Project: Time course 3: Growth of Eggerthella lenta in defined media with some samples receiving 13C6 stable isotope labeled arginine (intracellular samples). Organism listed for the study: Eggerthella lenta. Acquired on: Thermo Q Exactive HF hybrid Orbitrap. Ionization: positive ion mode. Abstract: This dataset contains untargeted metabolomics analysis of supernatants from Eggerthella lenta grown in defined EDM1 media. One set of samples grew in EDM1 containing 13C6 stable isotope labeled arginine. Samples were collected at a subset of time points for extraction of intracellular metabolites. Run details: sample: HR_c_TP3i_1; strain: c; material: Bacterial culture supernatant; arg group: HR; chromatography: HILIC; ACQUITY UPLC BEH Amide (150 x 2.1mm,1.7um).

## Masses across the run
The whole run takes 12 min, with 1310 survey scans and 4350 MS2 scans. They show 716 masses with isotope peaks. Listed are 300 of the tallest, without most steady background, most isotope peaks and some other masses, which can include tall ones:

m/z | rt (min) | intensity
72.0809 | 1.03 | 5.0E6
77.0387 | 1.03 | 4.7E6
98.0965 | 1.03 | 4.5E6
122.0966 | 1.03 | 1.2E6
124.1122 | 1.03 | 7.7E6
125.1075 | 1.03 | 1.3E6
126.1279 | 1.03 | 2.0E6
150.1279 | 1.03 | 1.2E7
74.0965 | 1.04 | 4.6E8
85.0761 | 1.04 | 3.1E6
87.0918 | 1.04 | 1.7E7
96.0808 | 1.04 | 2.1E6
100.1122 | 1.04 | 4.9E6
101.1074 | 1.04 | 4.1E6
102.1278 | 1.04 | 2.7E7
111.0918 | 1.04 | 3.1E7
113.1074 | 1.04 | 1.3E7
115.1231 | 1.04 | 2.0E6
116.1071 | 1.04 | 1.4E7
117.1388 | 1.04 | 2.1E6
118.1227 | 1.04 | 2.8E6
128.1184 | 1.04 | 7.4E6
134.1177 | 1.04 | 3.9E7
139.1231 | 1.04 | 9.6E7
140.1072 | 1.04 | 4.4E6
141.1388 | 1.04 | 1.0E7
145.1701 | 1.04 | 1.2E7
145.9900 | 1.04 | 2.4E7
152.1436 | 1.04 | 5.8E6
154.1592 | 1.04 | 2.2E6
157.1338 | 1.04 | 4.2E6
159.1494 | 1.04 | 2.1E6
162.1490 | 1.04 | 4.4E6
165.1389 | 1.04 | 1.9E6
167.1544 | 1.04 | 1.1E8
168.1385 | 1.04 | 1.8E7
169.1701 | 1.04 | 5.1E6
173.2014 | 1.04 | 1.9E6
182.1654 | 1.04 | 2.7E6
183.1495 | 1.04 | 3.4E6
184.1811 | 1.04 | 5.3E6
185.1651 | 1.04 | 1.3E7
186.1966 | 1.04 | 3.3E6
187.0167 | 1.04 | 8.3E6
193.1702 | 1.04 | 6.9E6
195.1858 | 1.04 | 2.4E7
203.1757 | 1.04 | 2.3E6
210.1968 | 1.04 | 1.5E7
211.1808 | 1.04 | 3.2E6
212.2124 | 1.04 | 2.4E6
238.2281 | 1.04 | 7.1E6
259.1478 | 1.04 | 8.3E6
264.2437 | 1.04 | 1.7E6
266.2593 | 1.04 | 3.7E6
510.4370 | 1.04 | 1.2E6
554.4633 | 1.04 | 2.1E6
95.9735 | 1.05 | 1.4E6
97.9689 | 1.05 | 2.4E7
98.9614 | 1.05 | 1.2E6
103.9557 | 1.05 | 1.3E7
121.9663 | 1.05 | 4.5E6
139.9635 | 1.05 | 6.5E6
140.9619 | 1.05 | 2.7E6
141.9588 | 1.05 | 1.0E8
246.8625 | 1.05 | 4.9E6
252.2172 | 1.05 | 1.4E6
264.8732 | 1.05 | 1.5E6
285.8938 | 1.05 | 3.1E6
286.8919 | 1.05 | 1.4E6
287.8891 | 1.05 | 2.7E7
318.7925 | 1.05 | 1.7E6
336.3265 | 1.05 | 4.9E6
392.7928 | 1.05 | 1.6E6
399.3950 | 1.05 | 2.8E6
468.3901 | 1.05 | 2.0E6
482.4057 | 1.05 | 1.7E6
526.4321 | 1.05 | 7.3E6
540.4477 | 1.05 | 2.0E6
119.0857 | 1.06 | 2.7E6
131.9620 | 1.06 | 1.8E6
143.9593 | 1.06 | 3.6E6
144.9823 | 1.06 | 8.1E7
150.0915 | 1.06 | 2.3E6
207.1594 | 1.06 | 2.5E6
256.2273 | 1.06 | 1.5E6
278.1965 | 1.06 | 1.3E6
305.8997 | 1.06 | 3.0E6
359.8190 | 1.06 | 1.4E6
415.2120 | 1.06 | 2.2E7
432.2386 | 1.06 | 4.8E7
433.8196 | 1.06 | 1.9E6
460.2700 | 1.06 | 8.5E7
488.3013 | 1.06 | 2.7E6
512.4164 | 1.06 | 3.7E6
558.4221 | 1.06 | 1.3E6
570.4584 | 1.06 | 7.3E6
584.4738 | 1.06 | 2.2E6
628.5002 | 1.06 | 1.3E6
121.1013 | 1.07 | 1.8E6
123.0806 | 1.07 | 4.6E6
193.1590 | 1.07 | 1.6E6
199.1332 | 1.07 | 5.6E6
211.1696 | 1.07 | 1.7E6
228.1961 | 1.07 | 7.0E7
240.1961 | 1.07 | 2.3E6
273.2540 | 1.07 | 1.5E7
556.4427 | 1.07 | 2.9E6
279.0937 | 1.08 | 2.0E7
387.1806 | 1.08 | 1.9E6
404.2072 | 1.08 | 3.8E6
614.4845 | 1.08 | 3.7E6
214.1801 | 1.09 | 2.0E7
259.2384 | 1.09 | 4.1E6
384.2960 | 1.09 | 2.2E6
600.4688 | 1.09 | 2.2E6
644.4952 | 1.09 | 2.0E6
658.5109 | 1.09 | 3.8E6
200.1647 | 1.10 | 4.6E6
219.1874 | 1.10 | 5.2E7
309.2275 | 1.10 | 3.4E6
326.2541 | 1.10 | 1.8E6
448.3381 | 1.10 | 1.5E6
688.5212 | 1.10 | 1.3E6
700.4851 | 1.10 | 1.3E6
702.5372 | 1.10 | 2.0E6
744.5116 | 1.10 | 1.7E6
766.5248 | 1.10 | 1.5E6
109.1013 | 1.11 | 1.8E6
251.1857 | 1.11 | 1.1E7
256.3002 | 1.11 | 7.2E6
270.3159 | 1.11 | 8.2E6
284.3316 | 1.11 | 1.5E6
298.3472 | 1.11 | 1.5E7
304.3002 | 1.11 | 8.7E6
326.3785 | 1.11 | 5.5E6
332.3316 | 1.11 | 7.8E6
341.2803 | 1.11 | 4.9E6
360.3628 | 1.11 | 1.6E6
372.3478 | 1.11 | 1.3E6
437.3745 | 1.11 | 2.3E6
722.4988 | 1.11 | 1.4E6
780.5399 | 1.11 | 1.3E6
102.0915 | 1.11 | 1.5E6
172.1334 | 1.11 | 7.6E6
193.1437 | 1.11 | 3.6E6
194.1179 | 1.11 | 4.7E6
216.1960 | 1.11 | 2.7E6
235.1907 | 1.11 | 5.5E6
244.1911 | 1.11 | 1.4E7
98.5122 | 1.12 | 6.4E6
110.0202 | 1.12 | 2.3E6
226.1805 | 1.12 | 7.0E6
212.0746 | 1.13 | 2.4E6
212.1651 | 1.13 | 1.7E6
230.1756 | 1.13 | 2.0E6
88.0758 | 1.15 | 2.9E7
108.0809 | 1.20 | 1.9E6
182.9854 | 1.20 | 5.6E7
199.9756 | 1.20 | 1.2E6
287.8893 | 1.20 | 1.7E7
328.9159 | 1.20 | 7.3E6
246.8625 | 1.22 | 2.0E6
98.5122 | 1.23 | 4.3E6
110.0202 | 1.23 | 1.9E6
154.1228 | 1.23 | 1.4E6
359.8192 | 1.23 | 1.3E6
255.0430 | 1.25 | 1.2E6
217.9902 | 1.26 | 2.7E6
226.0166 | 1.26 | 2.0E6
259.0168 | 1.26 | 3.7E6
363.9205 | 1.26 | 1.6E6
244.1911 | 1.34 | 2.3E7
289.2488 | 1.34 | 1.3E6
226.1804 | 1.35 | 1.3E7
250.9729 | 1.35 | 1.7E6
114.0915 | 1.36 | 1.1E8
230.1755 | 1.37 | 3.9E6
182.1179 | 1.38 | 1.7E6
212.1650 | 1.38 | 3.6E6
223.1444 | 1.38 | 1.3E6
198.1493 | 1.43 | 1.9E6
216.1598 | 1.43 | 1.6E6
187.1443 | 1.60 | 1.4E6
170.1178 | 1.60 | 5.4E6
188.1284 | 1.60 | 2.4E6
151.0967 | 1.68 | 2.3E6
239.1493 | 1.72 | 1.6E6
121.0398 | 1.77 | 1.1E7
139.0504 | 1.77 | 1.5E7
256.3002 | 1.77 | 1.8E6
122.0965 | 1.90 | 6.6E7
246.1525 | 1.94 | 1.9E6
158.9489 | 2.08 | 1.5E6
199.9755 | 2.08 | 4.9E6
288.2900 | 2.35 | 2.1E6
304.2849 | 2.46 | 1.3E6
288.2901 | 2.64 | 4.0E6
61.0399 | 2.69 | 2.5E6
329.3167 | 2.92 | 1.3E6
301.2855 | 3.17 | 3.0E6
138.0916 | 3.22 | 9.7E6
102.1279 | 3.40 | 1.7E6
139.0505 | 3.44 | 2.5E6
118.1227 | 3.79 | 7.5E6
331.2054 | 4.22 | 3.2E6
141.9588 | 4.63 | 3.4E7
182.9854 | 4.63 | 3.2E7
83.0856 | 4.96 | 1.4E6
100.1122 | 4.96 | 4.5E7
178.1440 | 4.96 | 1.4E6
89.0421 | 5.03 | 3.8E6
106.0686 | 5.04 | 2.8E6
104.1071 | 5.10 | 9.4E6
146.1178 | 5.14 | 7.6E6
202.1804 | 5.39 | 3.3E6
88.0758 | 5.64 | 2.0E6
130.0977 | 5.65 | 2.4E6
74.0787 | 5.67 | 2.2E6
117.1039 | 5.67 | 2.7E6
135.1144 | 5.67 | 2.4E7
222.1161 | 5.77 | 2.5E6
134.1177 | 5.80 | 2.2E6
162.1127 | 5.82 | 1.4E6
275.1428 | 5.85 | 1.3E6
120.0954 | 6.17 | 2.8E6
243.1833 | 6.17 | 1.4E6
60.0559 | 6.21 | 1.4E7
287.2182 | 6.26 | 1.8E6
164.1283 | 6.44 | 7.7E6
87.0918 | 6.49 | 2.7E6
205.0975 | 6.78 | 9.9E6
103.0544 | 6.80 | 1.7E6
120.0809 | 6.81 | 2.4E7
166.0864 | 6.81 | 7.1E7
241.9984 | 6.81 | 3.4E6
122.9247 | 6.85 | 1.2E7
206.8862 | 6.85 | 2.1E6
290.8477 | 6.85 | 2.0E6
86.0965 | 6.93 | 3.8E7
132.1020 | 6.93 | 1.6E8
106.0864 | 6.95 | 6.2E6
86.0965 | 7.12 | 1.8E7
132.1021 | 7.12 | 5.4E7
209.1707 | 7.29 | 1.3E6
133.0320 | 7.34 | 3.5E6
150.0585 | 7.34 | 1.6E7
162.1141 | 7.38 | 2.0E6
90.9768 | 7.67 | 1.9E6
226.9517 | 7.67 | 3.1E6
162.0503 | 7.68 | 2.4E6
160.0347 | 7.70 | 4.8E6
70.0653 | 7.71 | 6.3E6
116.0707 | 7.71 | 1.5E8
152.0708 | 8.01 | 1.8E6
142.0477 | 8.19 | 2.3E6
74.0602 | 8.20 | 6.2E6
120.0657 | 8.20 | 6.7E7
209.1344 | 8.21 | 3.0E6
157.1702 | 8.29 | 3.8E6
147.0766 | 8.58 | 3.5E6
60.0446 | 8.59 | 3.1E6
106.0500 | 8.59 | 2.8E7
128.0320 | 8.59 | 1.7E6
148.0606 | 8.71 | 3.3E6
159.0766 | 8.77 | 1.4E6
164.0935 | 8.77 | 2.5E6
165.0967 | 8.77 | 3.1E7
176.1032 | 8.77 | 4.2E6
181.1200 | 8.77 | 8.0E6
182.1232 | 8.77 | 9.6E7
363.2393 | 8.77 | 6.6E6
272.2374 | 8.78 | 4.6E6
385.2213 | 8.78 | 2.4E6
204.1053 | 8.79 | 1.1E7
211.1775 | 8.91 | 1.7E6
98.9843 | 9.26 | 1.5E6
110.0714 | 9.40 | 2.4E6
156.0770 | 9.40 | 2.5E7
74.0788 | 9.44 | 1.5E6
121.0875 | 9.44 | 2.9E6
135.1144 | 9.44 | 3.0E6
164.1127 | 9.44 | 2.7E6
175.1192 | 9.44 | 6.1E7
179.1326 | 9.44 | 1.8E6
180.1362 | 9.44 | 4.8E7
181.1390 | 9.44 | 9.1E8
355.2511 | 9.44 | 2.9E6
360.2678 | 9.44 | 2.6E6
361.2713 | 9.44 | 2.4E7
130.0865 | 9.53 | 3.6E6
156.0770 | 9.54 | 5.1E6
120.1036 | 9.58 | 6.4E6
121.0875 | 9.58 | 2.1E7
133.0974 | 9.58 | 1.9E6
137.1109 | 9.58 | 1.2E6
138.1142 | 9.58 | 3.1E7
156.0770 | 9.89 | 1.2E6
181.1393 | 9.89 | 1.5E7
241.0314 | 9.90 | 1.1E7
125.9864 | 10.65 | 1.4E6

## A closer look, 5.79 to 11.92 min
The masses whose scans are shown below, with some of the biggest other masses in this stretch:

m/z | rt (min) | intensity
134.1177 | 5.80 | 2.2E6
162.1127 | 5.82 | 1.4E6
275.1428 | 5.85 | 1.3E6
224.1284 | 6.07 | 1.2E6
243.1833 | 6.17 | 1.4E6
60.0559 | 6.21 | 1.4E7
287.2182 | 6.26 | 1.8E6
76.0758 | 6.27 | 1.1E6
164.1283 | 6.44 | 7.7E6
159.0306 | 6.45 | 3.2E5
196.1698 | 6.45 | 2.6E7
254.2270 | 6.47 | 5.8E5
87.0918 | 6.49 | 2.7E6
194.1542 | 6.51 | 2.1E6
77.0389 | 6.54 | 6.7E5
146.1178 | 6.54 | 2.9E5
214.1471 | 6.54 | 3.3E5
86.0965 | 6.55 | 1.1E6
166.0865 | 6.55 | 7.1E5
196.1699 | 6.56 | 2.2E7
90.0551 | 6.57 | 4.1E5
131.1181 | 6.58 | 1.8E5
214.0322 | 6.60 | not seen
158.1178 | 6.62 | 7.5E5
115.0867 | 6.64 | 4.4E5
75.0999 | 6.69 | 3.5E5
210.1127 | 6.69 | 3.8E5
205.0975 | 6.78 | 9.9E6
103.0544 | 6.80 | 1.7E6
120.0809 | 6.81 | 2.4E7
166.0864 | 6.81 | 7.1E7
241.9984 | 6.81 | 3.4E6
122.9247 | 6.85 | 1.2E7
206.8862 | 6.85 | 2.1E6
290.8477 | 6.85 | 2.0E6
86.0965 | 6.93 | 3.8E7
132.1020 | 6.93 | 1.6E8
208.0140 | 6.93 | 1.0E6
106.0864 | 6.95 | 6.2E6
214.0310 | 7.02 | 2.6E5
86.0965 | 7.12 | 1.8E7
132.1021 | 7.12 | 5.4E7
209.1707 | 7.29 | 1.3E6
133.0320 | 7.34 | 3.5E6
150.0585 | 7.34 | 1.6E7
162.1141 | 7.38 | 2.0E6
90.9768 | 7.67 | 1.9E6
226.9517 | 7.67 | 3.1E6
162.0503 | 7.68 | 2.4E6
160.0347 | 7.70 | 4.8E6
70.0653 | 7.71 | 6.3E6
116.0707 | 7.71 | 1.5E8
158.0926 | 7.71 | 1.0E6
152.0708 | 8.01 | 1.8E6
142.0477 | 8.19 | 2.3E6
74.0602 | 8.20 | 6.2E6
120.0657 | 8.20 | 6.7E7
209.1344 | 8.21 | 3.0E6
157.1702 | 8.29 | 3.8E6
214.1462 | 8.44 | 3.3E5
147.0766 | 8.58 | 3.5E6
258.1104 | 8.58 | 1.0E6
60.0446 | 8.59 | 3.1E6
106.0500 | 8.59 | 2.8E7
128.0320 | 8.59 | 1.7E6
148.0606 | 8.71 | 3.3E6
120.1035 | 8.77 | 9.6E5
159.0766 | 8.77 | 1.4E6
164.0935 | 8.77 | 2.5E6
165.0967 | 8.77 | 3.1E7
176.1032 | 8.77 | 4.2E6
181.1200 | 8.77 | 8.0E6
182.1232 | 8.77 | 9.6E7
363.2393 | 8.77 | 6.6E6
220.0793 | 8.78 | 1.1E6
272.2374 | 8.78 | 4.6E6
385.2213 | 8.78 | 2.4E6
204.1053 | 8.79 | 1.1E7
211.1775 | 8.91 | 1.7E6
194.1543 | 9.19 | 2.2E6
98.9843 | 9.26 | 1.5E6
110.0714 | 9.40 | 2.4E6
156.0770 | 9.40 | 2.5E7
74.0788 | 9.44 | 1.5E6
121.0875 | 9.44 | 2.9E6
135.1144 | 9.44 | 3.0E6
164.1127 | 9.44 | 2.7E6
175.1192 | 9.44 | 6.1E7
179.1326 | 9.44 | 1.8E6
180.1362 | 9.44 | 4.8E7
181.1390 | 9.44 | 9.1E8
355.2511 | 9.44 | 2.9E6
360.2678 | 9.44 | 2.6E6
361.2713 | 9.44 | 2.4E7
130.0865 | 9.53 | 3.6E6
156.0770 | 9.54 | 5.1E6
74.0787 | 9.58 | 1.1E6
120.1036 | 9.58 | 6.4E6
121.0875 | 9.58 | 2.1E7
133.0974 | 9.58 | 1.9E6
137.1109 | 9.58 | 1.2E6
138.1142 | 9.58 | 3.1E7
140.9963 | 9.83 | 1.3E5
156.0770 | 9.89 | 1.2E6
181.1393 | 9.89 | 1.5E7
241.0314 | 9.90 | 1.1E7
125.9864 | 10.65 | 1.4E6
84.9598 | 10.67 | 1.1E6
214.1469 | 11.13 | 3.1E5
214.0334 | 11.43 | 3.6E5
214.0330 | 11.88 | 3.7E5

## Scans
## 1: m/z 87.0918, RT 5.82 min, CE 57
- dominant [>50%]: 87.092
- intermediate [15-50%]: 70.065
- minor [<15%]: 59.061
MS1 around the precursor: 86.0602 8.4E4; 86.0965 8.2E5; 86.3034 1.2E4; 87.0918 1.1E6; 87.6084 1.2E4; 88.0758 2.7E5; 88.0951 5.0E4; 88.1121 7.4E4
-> Fragments: 70.065 C4H8N+, 59.061 C2H7N2+. Composition C4H11N2+; not identified further. Confidence 0.99.
Ranked candidates for C4H10N2 [M+H]+: 3-iminobutan-2-amine, CC(=N)C(C)N: 0.12; 2-methylcyclopropane-1,1-diamine, CC1CC1(N)N: 0.05; other: 0.83

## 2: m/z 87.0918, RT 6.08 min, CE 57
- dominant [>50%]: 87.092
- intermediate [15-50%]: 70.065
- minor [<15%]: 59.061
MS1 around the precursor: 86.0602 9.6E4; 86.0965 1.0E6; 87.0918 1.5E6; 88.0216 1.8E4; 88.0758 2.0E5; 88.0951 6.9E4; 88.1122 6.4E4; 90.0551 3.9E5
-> Assigned product ions: 70.065 C4H8N+, 59.061 C2H7N2+. Likely formula C4H10N2 ([M+H]+, ion C4H11N2+). Confidence 0.95.
Ranked candidates for C4H10N2 [M+H]+: Piperazine, C1CNCCN1: 0.35; pyrrolidin-3-amine, NC1CCNC1: 0.20; other: 0.45

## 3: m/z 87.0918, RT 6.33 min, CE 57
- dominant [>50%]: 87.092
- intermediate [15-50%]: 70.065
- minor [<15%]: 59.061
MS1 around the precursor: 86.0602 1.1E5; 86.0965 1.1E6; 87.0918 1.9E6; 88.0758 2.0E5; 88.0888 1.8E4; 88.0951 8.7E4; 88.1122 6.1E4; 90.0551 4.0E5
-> Mass differences fit NH3 to 70.065. Assigned product ions: 70.065 C4H8N+, 59.061 C2H7N2+. Tentatively Piperazine, C1CNCCN1 (C4H10N2, [M+H]+). Confidence 0.69.
Ranked candidates for C4H10N2 [M+H]+: Piperazine, C1CNCCN1: 0.69; pyrrolidin-3-amine, NC1CCNC1: 0.04; other: 0.27

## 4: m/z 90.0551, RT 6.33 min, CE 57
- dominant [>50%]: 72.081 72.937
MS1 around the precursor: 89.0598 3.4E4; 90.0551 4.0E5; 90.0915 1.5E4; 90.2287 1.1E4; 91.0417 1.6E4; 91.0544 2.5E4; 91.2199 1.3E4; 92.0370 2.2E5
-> Best ion formula, uncertain: C3H8NO2+. A better scan would help confirm this. Much of the strong signal is not assigned to this ion.

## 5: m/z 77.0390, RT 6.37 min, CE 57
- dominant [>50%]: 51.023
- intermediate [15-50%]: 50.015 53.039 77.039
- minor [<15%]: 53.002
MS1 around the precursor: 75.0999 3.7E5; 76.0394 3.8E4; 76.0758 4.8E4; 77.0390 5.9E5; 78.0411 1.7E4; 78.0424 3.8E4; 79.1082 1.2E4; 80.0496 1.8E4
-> Best ion formula, uncertain: C6H5+. Possibly formed in the source. Confidence 0.67.

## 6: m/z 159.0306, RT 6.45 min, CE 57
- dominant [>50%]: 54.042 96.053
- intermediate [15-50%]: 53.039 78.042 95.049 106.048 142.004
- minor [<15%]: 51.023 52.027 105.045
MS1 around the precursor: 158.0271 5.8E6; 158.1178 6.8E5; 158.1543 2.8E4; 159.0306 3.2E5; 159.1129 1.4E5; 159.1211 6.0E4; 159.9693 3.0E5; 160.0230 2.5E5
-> Mass differences fit NH3 to 142.004. Composition C6H8NO2S+; not identified further. The selected precursor is its M+1 isotope peak.

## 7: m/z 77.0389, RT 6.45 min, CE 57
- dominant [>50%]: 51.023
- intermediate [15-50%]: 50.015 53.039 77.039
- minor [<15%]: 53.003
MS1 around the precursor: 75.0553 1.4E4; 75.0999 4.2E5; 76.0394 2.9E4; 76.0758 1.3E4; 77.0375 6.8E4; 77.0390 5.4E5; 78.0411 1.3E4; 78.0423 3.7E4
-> Composition C6H5+; not identified further. Possibly formed in the source. Confidence 0.91.

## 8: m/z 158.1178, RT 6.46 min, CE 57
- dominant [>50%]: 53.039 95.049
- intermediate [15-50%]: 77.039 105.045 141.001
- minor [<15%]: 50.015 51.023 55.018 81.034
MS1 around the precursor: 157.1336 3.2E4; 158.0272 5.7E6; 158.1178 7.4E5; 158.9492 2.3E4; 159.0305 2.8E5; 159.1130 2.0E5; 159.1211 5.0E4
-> Fragment formulas: 95.049 C6H7O+, 77.039 C6H5+, 53.039 C4H5+, 51.023 C4H3+. Composition C8H16NO2+; not identified further. Confidence 0.98.

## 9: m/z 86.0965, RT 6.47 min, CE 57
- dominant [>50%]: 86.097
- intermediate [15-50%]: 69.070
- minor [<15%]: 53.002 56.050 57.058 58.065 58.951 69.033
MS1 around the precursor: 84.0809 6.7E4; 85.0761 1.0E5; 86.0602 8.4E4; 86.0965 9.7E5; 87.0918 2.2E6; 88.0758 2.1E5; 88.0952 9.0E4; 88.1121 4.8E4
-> Composition C5H12N+; not identified further. Confidence 1.00.

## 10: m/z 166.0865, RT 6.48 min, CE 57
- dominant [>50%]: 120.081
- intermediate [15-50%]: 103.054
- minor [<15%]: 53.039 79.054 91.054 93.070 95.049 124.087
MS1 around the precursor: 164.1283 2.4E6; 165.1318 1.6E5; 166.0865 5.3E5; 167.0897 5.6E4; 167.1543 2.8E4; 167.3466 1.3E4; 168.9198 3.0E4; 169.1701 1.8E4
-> Peaks explained: 120.081 C8H10N+, 103.054 C8H7+, 95.049 C6H7O+, 91.054 C7H7+, 79.054 C6H7+, 53.039 C4H5+. Putatively Phenylalanine (C9H11NO2, [M+H]+): NC(Cc1ccccc1)C(=O)O. Class: Carboxylic acids and derivatives.

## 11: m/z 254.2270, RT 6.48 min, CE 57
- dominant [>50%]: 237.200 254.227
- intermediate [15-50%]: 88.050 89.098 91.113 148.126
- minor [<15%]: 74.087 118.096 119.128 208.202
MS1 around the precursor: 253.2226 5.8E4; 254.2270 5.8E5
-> Mass differences fit NH3 to 237.200.

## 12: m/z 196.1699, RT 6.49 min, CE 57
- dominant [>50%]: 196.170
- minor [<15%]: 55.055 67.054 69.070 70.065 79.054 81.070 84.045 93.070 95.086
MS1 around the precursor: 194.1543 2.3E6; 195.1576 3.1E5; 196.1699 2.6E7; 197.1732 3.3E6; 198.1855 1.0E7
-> Fragments: 81.070 C6H9+, 67.054 C5H7+, 55.055 C4H7+. Likely formula C12H21NO ([M+H]+, ion C12H22NO+). Confidence 0.74.
Ranked candidates for C12H21NO [M+H]+: 5-[(E)-oct-1-enyl]pyrrolidin-2-one, CCCCCCC=CC1CCC(=O)N1: 0.16; other: 0.84

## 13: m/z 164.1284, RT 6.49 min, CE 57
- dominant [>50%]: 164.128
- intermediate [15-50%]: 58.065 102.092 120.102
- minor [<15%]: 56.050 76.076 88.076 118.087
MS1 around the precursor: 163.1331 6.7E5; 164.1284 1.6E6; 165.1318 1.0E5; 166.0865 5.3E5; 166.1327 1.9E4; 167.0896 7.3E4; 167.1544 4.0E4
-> Assigned product ions: 120.102 C5H14NO2+, 102.092 C5H12NO+, 88.076 C4H10NO+, 58.065 C3H8N+, 56.050 C3H6N+. Composition C7H18NO3+; not identified further. Confidence 1.00. Likely class: Organonitrogen compounds.

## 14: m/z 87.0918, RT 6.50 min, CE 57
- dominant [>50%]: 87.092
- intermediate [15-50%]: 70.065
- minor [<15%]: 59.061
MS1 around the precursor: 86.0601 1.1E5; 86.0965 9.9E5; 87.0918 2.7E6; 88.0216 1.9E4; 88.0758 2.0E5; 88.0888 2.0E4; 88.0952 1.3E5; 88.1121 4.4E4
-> Mass differences fit NH3 to 70.065. Assigned product ions: 70.065 C4H8N+, 59.061 C2H7N2+. Tentatively Piperazine, C1CNCCN1 (C4H10N2, [M+H]+). Confidence 0.69.
Ranked candidates for C4H10N2 [M+H]+: Piperazine, C1CNCCN1: 0.69; pyrrolidin-3-amine, NC1CCNC1: 0.04; other: 0.27

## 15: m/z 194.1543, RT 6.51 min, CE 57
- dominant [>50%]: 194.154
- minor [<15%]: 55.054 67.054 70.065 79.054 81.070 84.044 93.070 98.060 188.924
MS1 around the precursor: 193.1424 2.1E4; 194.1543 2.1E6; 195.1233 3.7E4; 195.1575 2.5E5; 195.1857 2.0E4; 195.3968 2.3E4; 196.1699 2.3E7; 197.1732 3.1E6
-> Fragment formulas: 81.070 C6H9+, 79.054 C6H7+, 70.065 C4H8N+, 67.054 C5H7+. Likely formula C12H19NO ([M+H]+, ion C12H20NO+). Confidence 0.86.
Ranked candidates for C12H19NO [M+H]+: 1-azatricyclo[7.3.1.05,13]tridecan-2-one, O=C1CCC2CCCC3CCCN1C32: 0.15; 4-methyl-9-azatricyclo[7.3.0.03,5]dodecan-8-one, CC1C2CCC(=O)N3CCCC3CC12: 0.06; C=CCC1CCCC(=O)N2CCCC12: 0.05; other: 0.74

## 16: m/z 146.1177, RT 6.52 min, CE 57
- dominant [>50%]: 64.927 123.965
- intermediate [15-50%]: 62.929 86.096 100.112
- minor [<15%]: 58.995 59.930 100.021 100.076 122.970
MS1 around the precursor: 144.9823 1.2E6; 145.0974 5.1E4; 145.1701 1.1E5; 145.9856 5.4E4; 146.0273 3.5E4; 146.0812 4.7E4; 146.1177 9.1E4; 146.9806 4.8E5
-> Peaks explained: 100.112 C6H14N+, 100.076 C5H10NO+, 86.096 C5H12N+. Composition C7H16NO2+; not identified further. Much of the strong signal is not assigned to this ion. The spectrum may be mixed.

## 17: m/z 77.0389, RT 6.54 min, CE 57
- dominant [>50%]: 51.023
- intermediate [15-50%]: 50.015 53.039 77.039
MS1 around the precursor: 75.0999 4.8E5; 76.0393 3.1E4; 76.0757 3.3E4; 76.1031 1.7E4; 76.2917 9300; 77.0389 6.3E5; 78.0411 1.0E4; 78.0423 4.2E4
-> Composition C6H5+; not identified further. Possibly formed in the source. Confidence 0.91.

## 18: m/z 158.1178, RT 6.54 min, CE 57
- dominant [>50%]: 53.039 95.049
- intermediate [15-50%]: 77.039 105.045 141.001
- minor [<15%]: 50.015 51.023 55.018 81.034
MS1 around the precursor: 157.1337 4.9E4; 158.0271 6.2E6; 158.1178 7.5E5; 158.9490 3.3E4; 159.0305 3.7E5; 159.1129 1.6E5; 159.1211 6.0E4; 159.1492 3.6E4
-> Assigned ions: 95.049 C6H7O+, 81.034 C5H5O+, 77.039 C6H5+, 53.039 C4H5+, 51.023 C4H3+. Composition C8H16NO2+; not identified further. Confidence 0.98.

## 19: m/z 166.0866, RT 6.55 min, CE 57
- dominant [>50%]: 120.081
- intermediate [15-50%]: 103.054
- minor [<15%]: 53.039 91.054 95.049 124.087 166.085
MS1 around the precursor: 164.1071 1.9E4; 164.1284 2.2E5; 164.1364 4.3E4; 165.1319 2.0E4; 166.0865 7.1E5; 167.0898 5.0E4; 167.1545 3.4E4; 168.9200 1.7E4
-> Phenylalanine, C9H11NO2, [M+H]+, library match (level 2). SMILES NC(Cc1ccccc1)C(=O)O. (Organic acids and derivatives > Carboxylic acids and derivatives)

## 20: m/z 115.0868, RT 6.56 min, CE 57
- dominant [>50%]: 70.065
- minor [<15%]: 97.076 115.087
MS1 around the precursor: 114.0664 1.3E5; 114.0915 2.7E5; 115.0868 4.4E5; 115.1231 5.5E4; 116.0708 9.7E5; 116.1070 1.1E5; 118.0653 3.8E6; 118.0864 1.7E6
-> Mass differences fit CH3NO to 70.065. Composition C5H11N2O+; not identified further. Confidence 1.00. Likely class: Carboxylic acids and derivatives.

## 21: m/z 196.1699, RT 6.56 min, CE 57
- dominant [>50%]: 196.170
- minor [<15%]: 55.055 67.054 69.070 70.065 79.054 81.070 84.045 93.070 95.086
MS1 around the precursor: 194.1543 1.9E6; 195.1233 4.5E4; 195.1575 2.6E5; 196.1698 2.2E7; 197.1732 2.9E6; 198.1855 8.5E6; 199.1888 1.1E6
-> Assigned ions: 95.086 C7H11+, 81.070 C6H9+, 67.054 C5H7+, 55.055 C4H7+. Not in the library, but it fragments like N-Octyl-2-pyrrolidone (CCCCCCCCN1CCCC1=O) offset by -2.0157 = -H2. That gives C12H21NO ([M+H]+). Most simply two fewer hydrogens (one more ring or double bond), position undetermined. The link is tentative.

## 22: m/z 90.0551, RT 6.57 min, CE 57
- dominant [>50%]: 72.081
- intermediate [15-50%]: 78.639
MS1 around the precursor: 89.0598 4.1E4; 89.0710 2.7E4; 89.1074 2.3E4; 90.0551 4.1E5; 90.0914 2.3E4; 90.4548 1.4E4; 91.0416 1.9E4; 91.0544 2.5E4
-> Composition C3H8NO2+; not identified further. A better scan would help confirm this. Much of the strong signal is not assigned to this ion.

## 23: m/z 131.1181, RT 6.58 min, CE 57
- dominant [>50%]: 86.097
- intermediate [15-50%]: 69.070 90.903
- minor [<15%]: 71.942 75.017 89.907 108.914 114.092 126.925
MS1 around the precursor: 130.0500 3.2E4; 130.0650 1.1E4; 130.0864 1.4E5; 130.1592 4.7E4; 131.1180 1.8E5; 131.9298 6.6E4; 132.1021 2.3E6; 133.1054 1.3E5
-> Fragment formulas: 114.092 C6H12NO+, 86.097 C5H12N+, 69.070 C5H9+. Likely formula C6H14N2O ([M+H]+, ion C6H15N2O+). Confidence 0.98. Likely class: Carboxylic acids and derivatives.
Ranked candidates for C6H14N2O [M+H]+: isoleucinamide, CCC(C)C(N)C(N)=O: 0.07; N-(5-aminopentyl)formamide, NCCCCCNC=O: 0.04; CC(C)CC(N)C(N)=O: 0.04; other: 0.85

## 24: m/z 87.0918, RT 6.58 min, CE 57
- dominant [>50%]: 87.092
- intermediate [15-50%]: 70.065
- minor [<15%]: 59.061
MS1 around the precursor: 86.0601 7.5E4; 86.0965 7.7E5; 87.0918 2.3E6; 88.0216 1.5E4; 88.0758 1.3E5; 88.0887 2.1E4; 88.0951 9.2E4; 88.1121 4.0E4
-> Mass differences fit NH3 to 70.065. Assigned product ions: 70.065 C4H8N+, 59.061 C2H7N2+. Tentatively Piperazine, C1CNCCN1 (C4H10N2, [M+H]+). Confidence 0.69.
Ranked candidates for C4H10N2 [M+H]+: Piperazine, C1CNCCN1: 0.69; pyrrolidin-3-amine, NC1CCNC1: 0.04; other: 0.27

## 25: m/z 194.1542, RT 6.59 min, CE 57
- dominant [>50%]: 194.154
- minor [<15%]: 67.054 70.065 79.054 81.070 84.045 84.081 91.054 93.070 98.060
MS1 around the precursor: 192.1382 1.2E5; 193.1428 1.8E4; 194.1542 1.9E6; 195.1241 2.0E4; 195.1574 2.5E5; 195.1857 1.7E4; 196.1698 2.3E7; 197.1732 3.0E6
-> Assigned product ions: 98.060 C5H8NO+, 91.054 C7H7+, 81.070 C6H9+, 79.054 C6H7+, 70.065 C4H8N+, 67.054 C5H7+. Likely formula C12H19NO ([M+H]+, ion C12H20NO+). Confidence 0.86.
Ranked candidates for C12H19NO [M+H]+: 1-azatricyclo[7.3.1.05,13]tridecan-2-one, O=C1CCC2CCCC3CCCN1C32: 0.15; 4-methyl-9-azatricyclo[7.3.0.03,5]dodecan-8-one, CC1C2CCC(=O)N3CCCC3CC12: 0.06; C=CCC1CCCC(=O)N2CCCC12: 0.05; other: 0.74

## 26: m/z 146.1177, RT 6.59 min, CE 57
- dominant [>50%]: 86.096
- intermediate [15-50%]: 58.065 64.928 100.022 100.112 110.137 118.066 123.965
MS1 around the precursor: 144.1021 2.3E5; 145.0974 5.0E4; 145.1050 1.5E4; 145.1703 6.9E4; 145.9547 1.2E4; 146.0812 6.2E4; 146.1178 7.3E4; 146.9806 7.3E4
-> Peaks explained: 100.112 C6H14N+, 86.096 C5H12N+, 58.065 C3H8N+. Composition C7H16NO2+; not identified further. Confidence 1.00.

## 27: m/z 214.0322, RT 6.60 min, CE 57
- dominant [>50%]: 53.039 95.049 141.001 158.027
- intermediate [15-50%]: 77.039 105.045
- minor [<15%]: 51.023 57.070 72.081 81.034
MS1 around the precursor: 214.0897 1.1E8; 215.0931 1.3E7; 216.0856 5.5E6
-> Unknown. The spectrum may be mixed.

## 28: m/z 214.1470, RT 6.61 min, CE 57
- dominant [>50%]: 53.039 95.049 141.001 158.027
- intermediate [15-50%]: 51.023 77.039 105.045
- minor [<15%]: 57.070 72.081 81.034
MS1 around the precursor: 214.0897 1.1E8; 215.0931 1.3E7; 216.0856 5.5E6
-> No annotation. The spectrum may be mixed.

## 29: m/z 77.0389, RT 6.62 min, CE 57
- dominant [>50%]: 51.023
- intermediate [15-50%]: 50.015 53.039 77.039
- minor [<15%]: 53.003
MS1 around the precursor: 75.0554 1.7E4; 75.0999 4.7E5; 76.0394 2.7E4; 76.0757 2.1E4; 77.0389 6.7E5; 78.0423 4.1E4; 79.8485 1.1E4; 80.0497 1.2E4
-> Best ion formula, uncertain: C6H5+. Possibly formed in the source. Confidence 0.67.

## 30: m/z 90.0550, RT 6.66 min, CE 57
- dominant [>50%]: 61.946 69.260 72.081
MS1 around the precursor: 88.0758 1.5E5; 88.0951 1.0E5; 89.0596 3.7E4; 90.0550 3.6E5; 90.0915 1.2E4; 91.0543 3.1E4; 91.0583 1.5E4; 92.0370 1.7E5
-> Composition C3H8NO2+; not identified further. A better scan would help confirm this. Much of the strong signal is not assigned to this ion.

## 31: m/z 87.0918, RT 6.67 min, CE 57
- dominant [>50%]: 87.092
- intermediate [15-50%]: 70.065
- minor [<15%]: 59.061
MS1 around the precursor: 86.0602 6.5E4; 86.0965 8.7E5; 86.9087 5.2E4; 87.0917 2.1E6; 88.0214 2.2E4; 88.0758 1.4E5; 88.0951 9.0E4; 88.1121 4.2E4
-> Fragments: 70.065 C4H8N+, 59.061 C2H7N2+. Likely formula C4H10N2 ([M+H]+, ion C4H11N2+). Confidence 0.95.
Ranked candidates for C4H10N2 [M+H]+: Piperazine, C1CNCCN1: 0.35; pyrrolidin-3-amine, NC1CCNC1: 0.20; other: 0.45

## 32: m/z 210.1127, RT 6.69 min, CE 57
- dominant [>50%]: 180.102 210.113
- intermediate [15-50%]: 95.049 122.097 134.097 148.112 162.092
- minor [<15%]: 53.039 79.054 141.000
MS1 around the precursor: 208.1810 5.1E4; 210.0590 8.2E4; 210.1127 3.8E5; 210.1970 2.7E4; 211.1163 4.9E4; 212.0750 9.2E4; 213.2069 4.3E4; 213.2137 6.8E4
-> Fragments: 180.102 C10H14NO2+, 162.092 C10H12NO+, 122.097 C8H12N+. Composition C11H16NO3+; not identified further. Confidence 0.98.

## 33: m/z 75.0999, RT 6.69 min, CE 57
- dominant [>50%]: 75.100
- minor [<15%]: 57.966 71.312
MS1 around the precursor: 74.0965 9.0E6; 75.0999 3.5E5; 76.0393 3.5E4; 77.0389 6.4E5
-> Best ion formula, uncertain: C4H12N+. The selected precursor is its M+1 isotope peak.

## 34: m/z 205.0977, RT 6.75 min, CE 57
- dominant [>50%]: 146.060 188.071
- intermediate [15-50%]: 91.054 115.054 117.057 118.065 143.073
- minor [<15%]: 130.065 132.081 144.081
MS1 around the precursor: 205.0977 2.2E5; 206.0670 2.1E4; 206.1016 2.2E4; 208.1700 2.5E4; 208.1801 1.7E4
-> Fragments: 188.071 C11H10NO2+, 146.060 C9H8NO+, 144.081 C10H10N+, 118.065 C8H8N+, 115.054 C9H7+, 91.054 C7H7+. [M+H]+ of Tryptophan (C11H12N2O2); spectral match. NC(Cc1c[nH]c2ccccc12)C(=O)O. Compound class: Organoheterocyclic compounds / Indoles and derivatives.

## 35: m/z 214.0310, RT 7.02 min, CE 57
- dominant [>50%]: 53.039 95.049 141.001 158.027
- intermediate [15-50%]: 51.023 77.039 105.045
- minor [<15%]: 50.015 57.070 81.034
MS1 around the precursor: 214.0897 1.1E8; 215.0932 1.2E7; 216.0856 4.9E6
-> No annotation. The spectrum may be mixed.

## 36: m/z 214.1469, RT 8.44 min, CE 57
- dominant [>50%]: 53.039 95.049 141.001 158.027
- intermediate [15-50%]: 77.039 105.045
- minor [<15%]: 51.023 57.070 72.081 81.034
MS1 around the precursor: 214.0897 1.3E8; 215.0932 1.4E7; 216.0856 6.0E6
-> Not annotated. The spectrum may be mixed.

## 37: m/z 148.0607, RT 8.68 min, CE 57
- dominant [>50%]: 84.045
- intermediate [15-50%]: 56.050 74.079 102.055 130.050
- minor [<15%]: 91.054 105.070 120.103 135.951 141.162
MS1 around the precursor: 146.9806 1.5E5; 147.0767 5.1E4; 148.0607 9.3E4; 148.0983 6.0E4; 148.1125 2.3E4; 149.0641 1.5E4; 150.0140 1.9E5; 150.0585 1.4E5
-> Mass differences fit H2O to 130.050, CH2O2 to 102.055, CH2O2 + H2O to 84.045. Assigned product ions: 102.055 C4H8NO2+, 84.045 C4H6NO+. Likely glutamic acid, NC(CCC(=O)O)C(=O)O (C5H9NO4, [M+H]+). Confidence 0.89. Likely class: Carboxylic acids and derivatives.
Ranked candidates for C5H9NO4 [M+H]+: glutamic acid, NC(CCC(=O)O)C(=O)O: 0.89; other: 0.11

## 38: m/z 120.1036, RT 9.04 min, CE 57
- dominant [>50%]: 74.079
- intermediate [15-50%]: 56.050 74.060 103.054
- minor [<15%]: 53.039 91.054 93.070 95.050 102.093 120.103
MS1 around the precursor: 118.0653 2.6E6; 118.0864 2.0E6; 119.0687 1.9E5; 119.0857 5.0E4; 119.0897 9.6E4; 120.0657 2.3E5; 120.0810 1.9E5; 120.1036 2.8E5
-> Low-mass fragments fit 74.060 C3H8NO+. The spectrum may be mixed.

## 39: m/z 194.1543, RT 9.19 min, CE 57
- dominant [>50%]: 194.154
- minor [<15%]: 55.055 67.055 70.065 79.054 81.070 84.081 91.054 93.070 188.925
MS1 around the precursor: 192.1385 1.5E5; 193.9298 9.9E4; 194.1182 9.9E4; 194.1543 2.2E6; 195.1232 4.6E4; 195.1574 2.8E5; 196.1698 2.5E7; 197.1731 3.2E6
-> Assigned product ions: 81.070 C6H9+, 70.065 C4H8N+, 67.055 C5H7+. Composition C12H20NO+; not identified further. Confidence 0.99.

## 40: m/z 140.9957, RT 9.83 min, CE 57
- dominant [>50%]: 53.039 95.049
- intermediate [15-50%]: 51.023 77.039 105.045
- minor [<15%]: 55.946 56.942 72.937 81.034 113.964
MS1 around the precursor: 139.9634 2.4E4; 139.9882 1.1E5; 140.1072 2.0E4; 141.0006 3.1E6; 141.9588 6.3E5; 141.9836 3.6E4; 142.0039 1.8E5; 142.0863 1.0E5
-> No confident match or formula. The spectrum may be mixed.

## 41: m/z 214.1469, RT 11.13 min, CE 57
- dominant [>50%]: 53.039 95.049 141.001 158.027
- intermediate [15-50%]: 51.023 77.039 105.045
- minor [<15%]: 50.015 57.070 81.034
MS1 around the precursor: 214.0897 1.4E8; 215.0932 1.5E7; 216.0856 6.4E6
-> No confident match or formula. The spectrum may be mixed.

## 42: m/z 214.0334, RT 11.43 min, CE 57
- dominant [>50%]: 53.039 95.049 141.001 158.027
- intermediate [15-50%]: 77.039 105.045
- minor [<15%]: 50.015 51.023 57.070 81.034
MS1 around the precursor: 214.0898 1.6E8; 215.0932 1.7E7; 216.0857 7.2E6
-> Low-mass fragments fit 81.034 C5H5O+, 53.039 C4H5+, 51.023 C4H3+. Tentative formulas, best first: C9H9FNO2S+, score 0.48. The spectrum may be mixed.

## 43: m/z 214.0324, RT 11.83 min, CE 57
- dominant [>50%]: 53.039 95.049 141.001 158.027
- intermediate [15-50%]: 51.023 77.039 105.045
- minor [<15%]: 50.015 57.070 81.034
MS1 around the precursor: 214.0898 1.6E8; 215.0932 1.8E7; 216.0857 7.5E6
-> Unknown. The spectrum may be mixed.

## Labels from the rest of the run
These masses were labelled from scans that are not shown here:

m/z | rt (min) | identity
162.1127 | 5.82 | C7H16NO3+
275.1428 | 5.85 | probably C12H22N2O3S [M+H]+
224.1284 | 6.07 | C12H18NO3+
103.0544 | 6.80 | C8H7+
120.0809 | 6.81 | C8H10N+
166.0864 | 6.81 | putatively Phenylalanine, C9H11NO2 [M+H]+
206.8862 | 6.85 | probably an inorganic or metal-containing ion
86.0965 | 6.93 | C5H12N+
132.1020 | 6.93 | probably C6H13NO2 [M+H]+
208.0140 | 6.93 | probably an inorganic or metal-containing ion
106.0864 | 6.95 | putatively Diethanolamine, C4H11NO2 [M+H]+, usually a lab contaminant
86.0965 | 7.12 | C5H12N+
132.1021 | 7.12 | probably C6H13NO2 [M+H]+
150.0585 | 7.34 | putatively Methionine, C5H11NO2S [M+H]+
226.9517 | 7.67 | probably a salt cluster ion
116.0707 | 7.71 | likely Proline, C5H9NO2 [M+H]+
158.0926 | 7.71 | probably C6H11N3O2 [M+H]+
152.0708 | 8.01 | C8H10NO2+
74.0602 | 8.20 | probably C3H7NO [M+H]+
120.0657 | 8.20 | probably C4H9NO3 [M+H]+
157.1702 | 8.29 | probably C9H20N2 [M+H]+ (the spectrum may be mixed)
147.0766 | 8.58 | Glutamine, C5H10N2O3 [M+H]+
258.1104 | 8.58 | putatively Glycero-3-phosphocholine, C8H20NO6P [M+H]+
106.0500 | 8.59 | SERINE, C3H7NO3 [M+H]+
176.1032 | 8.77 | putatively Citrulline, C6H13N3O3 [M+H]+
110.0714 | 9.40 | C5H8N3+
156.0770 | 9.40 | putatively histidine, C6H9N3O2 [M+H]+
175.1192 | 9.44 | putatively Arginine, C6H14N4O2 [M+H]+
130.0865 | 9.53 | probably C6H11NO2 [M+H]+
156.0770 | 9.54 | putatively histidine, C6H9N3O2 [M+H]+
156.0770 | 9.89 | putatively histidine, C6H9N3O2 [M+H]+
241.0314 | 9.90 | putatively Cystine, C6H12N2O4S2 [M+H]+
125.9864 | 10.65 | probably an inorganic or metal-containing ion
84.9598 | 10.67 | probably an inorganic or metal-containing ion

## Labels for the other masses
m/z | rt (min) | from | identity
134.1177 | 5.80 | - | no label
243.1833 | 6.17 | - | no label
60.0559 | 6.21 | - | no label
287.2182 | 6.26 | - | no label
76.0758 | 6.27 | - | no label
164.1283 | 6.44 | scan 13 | C7H18NO3+
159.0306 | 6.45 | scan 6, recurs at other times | perhaps an isotope peak of C6H8NO2S+ (perhaps background, or a peak's tail)
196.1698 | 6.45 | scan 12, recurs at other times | probably C12H21NO [M+H]+ (perhaps background, or a peak's tail)
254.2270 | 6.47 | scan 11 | no label
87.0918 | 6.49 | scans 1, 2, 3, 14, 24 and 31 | tentatively Piperazine, C4H10N2 [M+H]+
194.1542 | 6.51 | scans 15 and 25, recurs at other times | probably C12H19NO [M+H]+ (perhaps background, or a peak's tail)
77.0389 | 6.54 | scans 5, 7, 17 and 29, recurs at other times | tentatively C6H5+ (perhaps background, or a peak's tail)
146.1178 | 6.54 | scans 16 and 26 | probably C7H16NO2+ (the spectrum may be mixed)
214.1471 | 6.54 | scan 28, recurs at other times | no label (perhaps background, or a peak's tail)
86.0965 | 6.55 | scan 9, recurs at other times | C5H12N+ (perhaps background, or a peak's tail)
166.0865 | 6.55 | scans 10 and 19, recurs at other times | putatively Phenylalanine, C9H11NO2 [M+H]+ (perhaps background, or a peak's tail)
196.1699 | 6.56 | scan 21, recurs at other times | probably C12H21NO [M+H]+ (perhaps background, or a peak's tail)
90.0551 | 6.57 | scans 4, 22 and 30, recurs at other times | tentatively C3H8NO2+ (the spectrum may be mixed) (perhaps background, or a peak's tail)
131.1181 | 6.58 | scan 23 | probably C6H14N2O [M+H]+
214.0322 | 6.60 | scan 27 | no label
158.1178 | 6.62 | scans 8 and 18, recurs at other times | C8H16NO2+ (perhaps background, or a peak's tail)
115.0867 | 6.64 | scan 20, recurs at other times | C5H11N2O+ (perhaps background, or a peak's tail)
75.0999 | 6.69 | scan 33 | perhaps an isotope peak of C4H12N+
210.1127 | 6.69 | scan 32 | C11H16NO3+
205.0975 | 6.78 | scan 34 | putatively Tryptophan, C11H12N2O2 [M+H]+
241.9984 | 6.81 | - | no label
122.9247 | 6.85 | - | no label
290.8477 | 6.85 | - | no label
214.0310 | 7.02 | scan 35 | no label
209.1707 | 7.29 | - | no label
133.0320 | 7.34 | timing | probably [M+H-NH3]+ of the molecule that gives 150.0585 (putatively Methionine)
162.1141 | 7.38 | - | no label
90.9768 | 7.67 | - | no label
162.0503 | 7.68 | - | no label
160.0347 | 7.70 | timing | probably [M+2Na-H]+ of the molecule that gives 116.0707 (likely Proline)
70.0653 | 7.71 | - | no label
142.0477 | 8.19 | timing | probably [M+Na]+ of the molecule that gives 120.0657 (C4H9NO3)
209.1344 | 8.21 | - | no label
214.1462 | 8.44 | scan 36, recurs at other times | no label (perhaps background, or a peak's tail)
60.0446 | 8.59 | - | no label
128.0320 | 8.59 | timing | probably [M+Na]+ of the molecule that gives 106.0500 (SERINE)
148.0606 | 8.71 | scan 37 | likely glutamic acid, C5H9NO4 [M+H]+
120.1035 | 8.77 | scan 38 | no label
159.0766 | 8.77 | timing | probably [M+H-NH3]+ of the molecule that gives 176.1032 (putatively Citrulline)
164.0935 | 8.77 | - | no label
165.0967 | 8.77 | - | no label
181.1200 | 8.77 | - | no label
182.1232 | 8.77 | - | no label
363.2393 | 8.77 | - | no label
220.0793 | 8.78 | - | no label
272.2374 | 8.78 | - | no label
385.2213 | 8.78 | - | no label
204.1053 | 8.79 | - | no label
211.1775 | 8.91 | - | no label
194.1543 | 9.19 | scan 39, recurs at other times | C12H20NO+ (perhaps background, or a peak's tail)
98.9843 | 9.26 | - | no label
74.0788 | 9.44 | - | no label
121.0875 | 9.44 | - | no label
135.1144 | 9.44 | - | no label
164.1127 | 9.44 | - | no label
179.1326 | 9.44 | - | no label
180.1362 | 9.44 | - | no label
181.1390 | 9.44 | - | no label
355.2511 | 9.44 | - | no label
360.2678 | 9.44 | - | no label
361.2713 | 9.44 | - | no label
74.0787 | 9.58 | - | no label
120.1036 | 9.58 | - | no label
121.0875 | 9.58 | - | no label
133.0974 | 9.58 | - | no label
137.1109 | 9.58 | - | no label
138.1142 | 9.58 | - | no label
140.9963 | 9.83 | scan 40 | no label
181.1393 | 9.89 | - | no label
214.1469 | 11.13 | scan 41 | no label
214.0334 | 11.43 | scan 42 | no label
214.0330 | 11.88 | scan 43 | no label

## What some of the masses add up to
- At 7.34 min, 2 masses probably come from one molecule, putatively Methionine (C5H11NO2S): 150.0585 [M+H]+ and 133.0320 [M+H-NH3]+.
- At 7.71 min, 2 masses probably come from one molecule, likely Proline (C5H9NO2): 116.0707 [M+H]+ and 160.0347 [M+2Na-H]+.
- At 8.20 min, 2 masses probably come from one molecule, C4H9NO3: 120.0657 [M+H]+ and 142.0477 [M+Na]+.
- At 8.59 min, 2 masses probably come from one molecule, SERINE (C3H7NO3): 106.0500 [M+H]+ and 128.0320 [M+Na]+.
- At 8.77 min, 2 masses probably come from one molecule, putatively Citrulline (C6H13N3O3): 176.1032 [M+H]+ and 159.0766 [M+H-NH3]+.